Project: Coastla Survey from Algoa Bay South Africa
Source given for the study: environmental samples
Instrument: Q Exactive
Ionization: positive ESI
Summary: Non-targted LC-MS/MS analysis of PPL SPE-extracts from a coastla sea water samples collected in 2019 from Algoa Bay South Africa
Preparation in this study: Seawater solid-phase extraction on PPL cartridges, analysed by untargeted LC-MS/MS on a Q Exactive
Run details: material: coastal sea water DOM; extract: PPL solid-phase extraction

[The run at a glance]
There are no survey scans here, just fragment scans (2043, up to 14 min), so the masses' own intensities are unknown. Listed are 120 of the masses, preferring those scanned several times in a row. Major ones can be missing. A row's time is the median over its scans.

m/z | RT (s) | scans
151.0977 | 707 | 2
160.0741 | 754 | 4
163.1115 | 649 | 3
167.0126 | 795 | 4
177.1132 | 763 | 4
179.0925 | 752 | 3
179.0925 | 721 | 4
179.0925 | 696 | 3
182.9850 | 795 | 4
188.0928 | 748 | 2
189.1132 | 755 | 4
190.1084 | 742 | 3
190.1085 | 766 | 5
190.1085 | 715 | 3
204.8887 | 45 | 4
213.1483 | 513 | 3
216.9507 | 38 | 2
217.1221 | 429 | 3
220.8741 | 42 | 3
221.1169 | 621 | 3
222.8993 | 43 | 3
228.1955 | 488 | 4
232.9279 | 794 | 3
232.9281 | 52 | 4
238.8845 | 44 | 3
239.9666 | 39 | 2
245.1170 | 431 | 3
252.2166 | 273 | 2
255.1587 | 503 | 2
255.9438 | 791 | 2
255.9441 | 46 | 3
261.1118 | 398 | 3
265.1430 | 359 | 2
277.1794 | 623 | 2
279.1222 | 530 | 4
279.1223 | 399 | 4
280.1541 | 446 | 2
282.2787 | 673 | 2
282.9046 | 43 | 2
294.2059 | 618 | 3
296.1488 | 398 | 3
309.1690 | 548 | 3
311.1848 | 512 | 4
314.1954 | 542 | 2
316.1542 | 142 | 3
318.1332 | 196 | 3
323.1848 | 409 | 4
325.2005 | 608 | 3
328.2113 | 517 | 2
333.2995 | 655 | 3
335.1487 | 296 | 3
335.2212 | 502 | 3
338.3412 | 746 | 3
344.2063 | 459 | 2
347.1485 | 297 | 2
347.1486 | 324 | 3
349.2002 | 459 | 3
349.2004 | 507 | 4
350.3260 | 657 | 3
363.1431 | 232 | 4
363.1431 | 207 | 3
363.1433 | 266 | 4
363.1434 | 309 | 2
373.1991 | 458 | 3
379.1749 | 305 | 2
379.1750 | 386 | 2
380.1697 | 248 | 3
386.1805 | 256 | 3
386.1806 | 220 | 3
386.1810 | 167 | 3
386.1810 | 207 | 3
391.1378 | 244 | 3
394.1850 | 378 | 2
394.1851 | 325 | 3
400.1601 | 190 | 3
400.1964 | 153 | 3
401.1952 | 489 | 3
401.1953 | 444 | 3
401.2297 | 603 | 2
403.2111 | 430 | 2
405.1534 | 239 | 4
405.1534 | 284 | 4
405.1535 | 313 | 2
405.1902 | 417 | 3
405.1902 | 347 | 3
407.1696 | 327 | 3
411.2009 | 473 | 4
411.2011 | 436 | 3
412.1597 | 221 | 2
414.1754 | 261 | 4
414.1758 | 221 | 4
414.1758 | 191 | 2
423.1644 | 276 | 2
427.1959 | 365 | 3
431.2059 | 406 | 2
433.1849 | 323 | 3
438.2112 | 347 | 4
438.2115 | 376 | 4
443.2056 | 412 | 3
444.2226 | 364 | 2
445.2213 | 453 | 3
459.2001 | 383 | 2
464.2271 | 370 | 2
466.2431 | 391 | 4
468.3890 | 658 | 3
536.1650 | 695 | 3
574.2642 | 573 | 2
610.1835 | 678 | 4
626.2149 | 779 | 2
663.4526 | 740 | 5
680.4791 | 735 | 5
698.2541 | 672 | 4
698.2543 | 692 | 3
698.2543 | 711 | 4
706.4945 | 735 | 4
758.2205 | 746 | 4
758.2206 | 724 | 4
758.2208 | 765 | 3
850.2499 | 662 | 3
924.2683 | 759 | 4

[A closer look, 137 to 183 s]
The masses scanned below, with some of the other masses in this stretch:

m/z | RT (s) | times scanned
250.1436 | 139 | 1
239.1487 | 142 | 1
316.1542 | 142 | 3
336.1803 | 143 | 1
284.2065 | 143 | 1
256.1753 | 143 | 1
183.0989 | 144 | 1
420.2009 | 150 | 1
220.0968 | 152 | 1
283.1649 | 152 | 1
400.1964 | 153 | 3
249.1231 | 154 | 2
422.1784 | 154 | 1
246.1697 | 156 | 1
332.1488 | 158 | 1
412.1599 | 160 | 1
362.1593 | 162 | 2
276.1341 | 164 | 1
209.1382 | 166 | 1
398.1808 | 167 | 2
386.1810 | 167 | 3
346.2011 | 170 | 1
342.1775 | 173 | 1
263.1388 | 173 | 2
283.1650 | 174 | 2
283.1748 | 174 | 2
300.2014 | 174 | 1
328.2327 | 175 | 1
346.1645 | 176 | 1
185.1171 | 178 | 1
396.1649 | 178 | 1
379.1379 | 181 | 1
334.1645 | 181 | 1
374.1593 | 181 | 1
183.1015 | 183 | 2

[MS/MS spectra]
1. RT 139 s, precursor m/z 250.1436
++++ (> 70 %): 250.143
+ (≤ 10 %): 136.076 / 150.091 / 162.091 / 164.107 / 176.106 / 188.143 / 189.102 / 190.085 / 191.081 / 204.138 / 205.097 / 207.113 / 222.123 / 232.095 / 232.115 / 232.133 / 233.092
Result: The ion is C14H20NO3+.

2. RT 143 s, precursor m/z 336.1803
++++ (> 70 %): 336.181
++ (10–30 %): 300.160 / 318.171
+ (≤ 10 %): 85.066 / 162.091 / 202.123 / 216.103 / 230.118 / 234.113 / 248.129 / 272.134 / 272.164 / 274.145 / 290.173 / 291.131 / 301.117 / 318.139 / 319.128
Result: C18H26NO5+; most likely C18H25NO5 as [M+H]+. No structure assigned. Confidence 0.81.
Assigned peaks:
  85.066: C5H9O+
  162.091: C10H12NO+
  202.123: C13H16NO+
  216.103: C13H14NO2+
  230.118: C14H16NO2+
  234.113: C13H16NO3+
  248.129: C14H18NO3+ (loss of C4H8O2)
  272.164: C17H22NO2+ (loss of CH2O2 + H2O)
  300.160: C18H22NO3+ (loss of 2 H2O)
  318.171: C18H24NO4+ (loss of H2O)
  336.181: C18H26NO5+ (precursor)

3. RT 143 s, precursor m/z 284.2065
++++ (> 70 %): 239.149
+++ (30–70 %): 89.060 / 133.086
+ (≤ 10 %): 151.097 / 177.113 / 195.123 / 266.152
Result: [M+NH4]+ of C12H26O6; best candidate, uncertain: 3,6,9,12,15-Pentaoxaheptadecan-1-ol, CCOCCOCCOCCOCCOCCO. Confidence 0.55. Class: Organooxygen compounds.
Candidates for C12H26O6 [M+NH4]+, with the chance of each:
  0.55 3,6,9,12,15-Pentaoxaheptadecan-1-ol, CCOCCOCCOCCOCCOCCO
  0.45 not listed
Assigned peaks:
  89.060: C4H9O2+
  151.097: C6H15O4+
  239.149: C10H23O6+ (loss of C2H7N)

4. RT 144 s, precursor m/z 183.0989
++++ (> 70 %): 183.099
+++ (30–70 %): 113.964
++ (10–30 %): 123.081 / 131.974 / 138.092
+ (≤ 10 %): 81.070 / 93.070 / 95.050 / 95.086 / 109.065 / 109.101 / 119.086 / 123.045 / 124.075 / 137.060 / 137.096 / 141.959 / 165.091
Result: The ion is C6H11N6O+.

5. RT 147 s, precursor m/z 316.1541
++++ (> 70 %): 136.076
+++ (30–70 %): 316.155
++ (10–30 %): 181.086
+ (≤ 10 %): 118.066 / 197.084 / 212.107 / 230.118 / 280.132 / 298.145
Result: The ion is C18H22NO4+. Confidence 1.00.
Assigned peaks:
  136.076: C8H10NO+
  181.086: C10H13O3+
  212.107: C14H14NO+
  298.145: C18H20NO3+ (loss of H2O)
  316.155: C18H22NO4+ (precursor)

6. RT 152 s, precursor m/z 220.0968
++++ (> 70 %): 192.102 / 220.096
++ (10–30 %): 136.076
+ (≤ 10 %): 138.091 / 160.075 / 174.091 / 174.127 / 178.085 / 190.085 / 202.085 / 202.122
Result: Mass differences fit CO to 192.102. Formula candidates: C12H14NO3+, score 0.94. Top candidate: [M+H]+ of C12H13NO3. If C12H14NO3+: assigned ions: 192.102 C11H14NO2+, 174.091 C11H12NO+, 160.075 C10H10NO+, 136.076 C8H10NO+. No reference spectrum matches.

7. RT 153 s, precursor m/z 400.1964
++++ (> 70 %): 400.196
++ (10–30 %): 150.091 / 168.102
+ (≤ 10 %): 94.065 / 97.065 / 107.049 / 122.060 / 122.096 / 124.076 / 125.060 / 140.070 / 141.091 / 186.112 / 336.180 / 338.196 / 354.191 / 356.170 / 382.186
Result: Level 2: Onetine | C19H29NO8 | [M+H]+ | CC1CC(O)(C(C)O)C(=O)OC2CCN(C)CC=C(COC(=O)C1(C)O)C2=O. (Phenylpropanoids and polyketides / Macrolides and analogues).
Assigned peaks:
  94.065: C6H8N+
  97.065: C6H9O+
  107.049: C7H7O+
  122.060: C7H8NO+
  122.096: C8H12N+
  124.076: C7H10NO+
  125.060: C7H9O2+
  140.070: C7H10NO2+
  141.091: C8H13O2+
  150.091: C9H12NO+
  168.102: C9H14NO2+
  186.112: C9H16NO3+
  338.196: C18H28NO5+ (loss of CH2O3)
  356.170: C17H26NO7+ (loss of C2H4O)
  400.196: C19H30NO8+ (precursor)

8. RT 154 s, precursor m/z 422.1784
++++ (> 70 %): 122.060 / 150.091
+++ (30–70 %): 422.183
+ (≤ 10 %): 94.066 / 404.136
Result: Elutes with scan 7, and together they fit one molecule, C19H29NO8, as [M+H]+ there and [M+Na]+ here. [M+Na]+ of C19H29NO8; a weak lead is Onetine, CC1CC(O)(C(C)O)C(=O)OC2CCN(C)CC=C(COC(=O)C1(C)O)C2=O or something close to it. Confidence 0.58. Class: Macrolides and analogues. This ion alone may not settle the call.
Assigned peaks:
  94.066: C6H8N+
  122.060: C7H8NO+
  150.091: C9H12NO+
  422.183: C19H29NNaO8+ (precursor)

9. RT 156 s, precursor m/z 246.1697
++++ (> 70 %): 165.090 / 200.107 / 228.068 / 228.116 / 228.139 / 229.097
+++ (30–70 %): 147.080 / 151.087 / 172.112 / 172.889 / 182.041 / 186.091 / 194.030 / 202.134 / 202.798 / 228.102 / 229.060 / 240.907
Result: Best ion formula, uncertain: C12H24NO4+.

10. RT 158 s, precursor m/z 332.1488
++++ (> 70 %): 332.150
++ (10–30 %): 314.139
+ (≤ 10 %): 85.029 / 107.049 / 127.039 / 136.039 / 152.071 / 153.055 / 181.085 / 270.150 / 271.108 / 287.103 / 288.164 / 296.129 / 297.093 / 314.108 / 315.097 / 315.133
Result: C18H22NO5+; most likely C18H21NO5 as [M+H]+. No structure assigned. Confidence 0.90.
Candidates for C18H21NO5 [M+H]+, with the chance of each:
  0.34 Tazettine, COC1C=CC23c4cc5c(cc4COC2(O)CN(C)C3C1)OCO5
  0.18 COc1ccc2c3c1OC1C(=O)CC(O)C4(O)C(C2)N(C)CCC314
  0.04 CN1CCC23c4c5ccc(O)c4OC2(CO)C(=O)CCC3(O)C1C5
  0.04 CN1CCC23c4c5ccc(CO)c4OC2C(=O)CC(O)C3(O)C1C5
  0.40 not listed
Assigned peaks:
  85.029: C4H5O2+
  107.049: C7H7O+
  127.039: C6H7O3+
  136.039: C7H6NO2+
  152.071: C8H10NO2+
  153.055: C8H9O3+
  181.085: C10H13O3+
  270.150: C17H20NO2+ (loss of CH2O3)
  296.129: C18H18NO3+ (loss of 2 H2O)
  314.139: C18H20NO4+ (loss of H2O)
  332.150: C18H22NO5+ (precursor)

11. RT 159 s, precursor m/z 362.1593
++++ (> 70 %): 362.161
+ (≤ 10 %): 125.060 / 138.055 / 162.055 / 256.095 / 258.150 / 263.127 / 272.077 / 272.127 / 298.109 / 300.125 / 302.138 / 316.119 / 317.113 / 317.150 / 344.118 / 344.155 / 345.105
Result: Best ion formula, uncertain: C19H24NO6+. A better scan would help confirm this.

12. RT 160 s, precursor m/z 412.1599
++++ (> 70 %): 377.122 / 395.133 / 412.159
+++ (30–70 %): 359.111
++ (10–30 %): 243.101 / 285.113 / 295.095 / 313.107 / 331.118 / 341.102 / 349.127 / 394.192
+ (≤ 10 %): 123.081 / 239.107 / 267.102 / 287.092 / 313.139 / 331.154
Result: C19H26NO9+; most likely C19H22O9 as [M+NH4]+. No structure assigned.

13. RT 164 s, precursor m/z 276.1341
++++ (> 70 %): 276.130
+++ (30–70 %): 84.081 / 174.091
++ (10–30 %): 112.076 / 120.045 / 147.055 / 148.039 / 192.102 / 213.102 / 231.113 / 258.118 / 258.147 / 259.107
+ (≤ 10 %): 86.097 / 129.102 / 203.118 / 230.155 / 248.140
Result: C14H18N3O3+; most likely C14H17N3O3 as [M+H]+. No structure assigned. Confidence 0.75.
Assigned peaks:
  84.081: C5H10N+
  86.097: C5H12N+
  112.076: C6H10NO+
  120.045: C7H6NO+
  129.102: C6H13N2O+
  147.055: C8H7N2O+
  148.039: C8H6NO2+
  174.091: C11H12NO+
  192.102: C11H14NO2+ (loss of C3H4N2O)
  203.118: C12H15N2O+ (loss of C2H3NO2)
  213.102: C13H13N2O+ (loss of CH5NO2)
  231.113: C13H15N2O2+ (loss of CH3NO)
  248.140: C13H18N3O2+ (loss of CO)

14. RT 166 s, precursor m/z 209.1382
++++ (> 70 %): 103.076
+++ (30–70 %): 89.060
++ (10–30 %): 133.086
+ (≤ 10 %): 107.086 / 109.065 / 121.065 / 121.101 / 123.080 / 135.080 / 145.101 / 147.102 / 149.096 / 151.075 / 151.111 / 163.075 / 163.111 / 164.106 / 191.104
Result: Formula candidates: C9H21O5+, score 0.78. Top candidate: [M+H]+ of C9H20O5. If C9H21O5+: fragments: 147.102 C7H15O3+, 123.080 C8H11O+, 121.065 C8H9O+, 109.065 C7H9O+, 107.086 C8H11+, 103.076 C5H11O2+, 89.060 C4H9O2+. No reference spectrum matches.

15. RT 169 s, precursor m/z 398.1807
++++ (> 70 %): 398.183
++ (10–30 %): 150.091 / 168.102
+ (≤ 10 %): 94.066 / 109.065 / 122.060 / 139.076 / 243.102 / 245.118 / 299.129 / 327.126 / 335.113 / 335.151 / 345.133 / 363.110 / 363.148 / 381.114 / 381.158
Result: C19H28NO8+; most likely C19H27NO8 as [M+H]+. No structure assigned. Confidence 0.80.
Assigned peaks:
  94.066: C6H8N+
  109.065: C7H9O+
  122.060: C7H8NO+
  139.076: C8H11O2+
  150.091: C9H12NO+
  168.102: C9H14NO2+
  245.118: C15H17O3+
  299.129: C18H19O4+
  335.113: C17H19O7+
  345.133: C19H21O6+ (loss of 2 H2O + NH3)
  398.183: C19H28NO8+ (precursor)

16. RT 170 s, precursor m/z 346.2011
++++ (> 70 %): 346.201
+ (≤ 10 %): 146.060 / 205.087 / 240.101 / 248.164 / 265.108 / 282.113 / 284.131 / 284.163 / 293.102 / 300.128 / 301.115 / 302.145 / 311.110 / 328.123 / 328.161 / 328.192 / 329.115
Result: Best ion formula, uncertain: C20H28NO4+.

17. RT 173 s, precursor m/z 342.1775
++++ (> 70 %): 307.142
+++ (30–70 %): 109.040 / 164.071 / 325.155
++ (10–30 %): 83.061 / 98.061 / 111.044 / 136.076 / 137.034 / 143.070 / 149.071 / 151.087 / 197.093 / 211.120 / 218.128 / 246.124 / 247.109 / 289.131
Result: Mass differences fit H2O + NH3 to 307.142. Low-mass fragments fit 151.087 C8H11N2O+, 137.034 C6H5N2O2+, 136.076 C8H10NO+, 111.044 C6H7O2+, 109.040 C5H5N2O+, 98.061 C5H8NO+, 83.061 C4H7N2+. No formula scored well. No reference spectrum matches.

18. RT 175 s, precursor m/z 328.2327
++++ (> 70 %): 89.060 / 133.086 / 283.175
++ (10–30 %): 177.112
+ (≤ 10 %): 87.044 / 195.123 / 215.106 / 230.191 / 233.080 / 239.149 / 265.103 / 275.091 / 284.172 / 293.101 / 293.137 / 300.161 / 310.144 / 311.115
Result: [M+NH4]+ of C14H30O7; best candidate, uncertain: CCOCCOCCOCCOCCOCCOCCO. Confidence 0.62. Class: Organooxygen compounds.
Candidates for C14H30O7 [M+NH4]+, with the chance of each:
  0.62 CCOCCOCCOCCOCCOCCOCCO
  0.38 not listed
Assigned peaks:
  89.060: C4H9O2+
  177.112: C8H17O4+
  195.123: C8H19O5+
  239.149: C10H23O6+ (loss of C4H11NO)
  283.175: C12H27O7+ (loss of C2H7N)

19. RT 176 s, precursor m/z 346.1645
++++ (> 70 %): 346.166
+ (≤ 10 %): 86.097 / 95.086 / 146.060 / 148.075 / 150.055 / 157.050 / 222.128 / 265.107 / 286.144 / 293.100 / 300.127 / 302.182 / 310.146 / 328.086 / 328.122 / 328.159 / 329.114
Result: Best ion formula, uncertain: C19H24NO5+.

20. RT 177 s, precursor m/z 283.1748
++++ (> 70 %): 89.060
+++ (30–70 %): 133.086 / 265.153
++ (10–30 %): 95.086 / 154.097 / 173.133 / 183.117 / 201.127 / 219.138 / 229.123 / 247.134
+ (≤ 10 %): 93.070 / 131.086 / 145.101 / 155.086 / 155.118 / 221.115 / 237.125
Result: Low-mass fragments fit 155.118 C8H15N2O+, 95.086 C7H11+, 93.070 C7H9+, 89.060 C4H9O2+. Often a marker: 89.060 (polyethylene glycol unit); isomers are possible. No formula scored well. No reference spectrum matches.

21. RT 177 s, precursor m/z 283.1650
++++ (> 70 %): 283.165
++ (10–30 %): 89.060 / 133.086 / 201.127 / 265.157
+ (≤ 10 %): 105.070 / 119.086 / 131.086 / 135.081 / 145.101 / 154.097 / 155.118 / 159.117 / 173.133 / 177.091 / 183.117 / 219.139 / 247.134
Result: C14H23N2O4+; most likely C14H22N2O4 as [M+H]+. No structure assigned. A better scan would help confirm this. Confidence 0.77.
Assigned peaks:
  105.070: C8H9+
  119.086: C9H11+
  131.086: C10H11+
  155.118: C8H15N2O+
  159.117: C12H15+
  173.133: C13H17+
  177.091: C11H13O2+
  283.165: C14H23N2O4+ (precursor)

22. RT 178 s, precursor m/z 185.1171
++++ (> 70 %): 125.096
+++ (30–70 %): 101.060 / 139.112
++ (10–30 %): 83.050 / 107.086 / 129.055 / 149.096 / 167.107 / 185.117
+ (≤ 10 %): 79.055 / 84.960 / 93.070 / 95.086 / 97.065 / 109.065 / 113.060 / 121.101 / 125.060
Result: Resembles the [M+H-H2O]+ spectrum of 3-hydroxy-4-decenoic acid (CCCCCC=CC(O)CC(=O)O, m/z 169.1223); the precursor differs by +O. Ion formula C10H17O3+. The formula is firmer than the structure.
Assigned peaks:
  79.055: C6H7+
  83.050: C5H7O+
  93.070: C7H9+ (loss of C3H8O3)
  95.086: C7H11+ (loss of C3H6O3)
  97.065: C6H9O+ (loss of C4H8O2)
  101.060: C5H9O2+ (loss of C5H8O)
  107.086: C8H11+ (loss of C2H6O3)
  109.065: C7H9O+ (loss of C3H8O2)
  113.060: C6H9O2+ (loss of C4H8O)
  125.060: C7H9O2+ (loss of C3H8O)
  125.096: C8H13O+ (loss of C2H4O2)
  129.055: C6H9O3+ (loss of C4H8)
  139.112: C9H15O+ (loss of CH2O2)
  149.096: C10H13O+ (loss of 2 H2O)
  167.107: C10H15O2+ (loss of H2O)
  185.117: C10H17O3+ (precursor)

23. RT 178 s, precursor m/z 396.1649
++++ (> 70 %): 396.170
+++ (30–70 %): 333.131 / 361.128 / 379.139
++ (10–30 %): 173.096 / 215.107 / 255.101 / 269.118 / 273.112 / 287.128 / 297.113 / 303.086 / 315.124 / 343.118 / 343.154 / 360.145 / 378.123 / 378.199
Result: Mass differences fit NH3 to 379.139, H2O + NH3 to 361.128, 2 H2O to 360.145. Low-mass fragments fit 173.096 C12H13O+. No formula scored well. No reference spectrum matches.

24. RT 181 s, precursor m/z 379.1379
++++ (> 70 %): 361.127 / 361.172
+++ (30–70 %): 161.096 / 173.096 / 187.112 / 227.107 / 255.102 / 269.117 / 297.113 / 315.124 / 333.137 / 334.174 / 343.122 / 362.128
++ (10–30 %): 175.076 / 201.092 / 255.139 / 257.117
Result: Mass differences fit CH2O2 + H2O to 315.124. No formula scored well. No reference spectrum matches.

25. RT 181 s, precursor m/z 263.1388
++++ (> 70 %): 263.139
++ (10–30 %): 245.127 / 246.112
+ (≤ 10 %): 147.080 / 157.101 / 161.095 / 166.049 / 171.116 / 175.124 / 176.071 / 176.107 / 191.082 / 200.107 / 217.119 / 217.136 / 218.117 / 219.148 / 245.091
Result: C14H19N2O3+; most likely C14H18N2O3 as [M+H]+. No structure assigned.

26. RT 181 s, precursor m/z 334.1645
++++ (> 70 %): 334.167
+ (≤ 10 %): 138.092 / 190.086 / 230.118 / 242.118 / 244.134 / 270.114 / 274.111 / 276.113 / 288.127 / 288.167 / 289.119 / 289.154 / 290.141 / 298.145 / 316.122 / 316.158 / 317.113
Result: C18H24NO5+; most likely C18H23NO5 as [M+H]+. No structure assigned.

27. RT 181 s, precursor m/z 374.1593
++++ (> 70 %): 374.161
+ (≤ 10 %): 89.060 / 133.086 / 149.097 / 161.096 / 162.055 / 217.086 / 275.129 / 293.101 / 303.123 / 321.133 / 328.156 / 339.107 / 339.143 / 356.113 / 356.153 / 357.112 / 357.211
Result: Best ion formula, uncertain: C20H24NO6+.

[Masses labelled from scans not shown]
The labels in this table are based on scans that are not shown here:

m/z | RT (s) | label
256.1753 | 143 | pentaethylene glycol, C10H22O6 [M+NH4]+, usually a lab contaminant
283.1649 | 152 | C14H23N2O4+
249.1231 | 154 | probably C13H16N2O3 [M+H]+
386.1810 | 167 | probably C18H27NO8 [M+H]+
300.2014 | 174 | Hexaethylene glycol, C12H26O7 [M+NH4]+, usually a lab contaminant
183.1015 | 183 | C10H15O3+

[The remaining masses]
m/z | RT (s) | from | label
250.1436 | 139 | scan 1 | probably C14H20NO3+
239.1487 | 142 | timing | probably [M+H]+ of the molecule that gives 256.1753 (pentaethylene glycol), usually a lab contaminant
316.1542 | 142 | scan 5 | C18H22NO4+
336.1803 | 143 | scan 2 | probably C18H25NO5 [M+H]+
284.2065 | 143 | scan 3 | tentatively 3,6,9,12,15-Pentaoxaheptadecan-1-ol, C12H26O6 [M+NH4]+, usually a lab contaminant
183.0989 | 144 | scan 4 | probably C6H11N6O+
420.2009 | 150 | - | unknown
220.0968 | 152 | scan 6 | unknown
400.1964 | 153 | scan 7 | putatively Onetine, C19H29NO8 [M+H]+
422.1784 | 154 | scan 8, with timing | probably [M+Na]+ of the molecule that gives 400.1964 (putatively Onetine)
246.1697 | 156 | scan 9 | tentatively C12H24NO4+
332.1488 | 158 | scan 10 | probably C18H21NO5 [M+H]+
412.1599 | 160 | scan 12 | probably C19H22O9 [M+NH4]+
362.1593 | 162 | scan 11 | tentatively C19H24NO6+
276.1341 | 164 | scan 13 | probably C14H17N3O3 [M+H]+
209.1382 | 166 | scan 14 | unknown
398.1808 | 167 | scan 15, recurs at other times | probably C19H27NO8 [M+H]+ (perhaps background, or a peak's tail)
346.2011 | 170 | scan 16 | tentatively C20H28NO4+
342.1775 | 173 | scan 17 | unknown
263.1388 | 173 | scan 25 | probably C14H18N2O3 [M+H]+
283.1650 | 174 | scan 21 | probably C14H22N2O4 [M+H]+
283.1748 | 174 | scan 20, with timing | probably [M+H]+ of the molecule that gives 300.2014 (Hexaethylene glycol), usually a lab contaminant
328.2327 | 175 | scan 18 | tentatively CCOCCOCCOCCOCCOCCOCCO, C14H30O7 [M+NH4]+, usually a lab contaminant
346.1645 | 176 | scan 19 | tentatively C19H24NO5+
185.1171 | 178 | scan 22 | C10H17O3+
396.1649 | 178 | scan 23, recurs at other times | unknown (perhaps background, or a peak's tail)
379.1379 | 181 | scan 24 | unknown
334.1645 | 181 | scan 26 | probably C18H23NO5 [M+H]+
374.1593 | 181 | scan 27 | tentatively C20H24NO6+

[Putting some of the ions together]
- At 143 s, 2 masses probably come from one molecule, pentaethylene glycol (C10H22O6), usually a lab contaminant: 256.1753 [M+NH4]+ and 239.1487 [M+H]+.
- At 153 s, 2 masses probably come from one molecule, putatively Onetine (C19H29NO8): 400.1964 [M+H]+ and 422.1784 [M+Na]+.
- At 174 s, 2 masses probably come from one molecule, Hexaethylene glycol (C12H26O7), usually a lab contaminant: 300.2014 [M+NH4]+ and 283.1748 [M+H]+.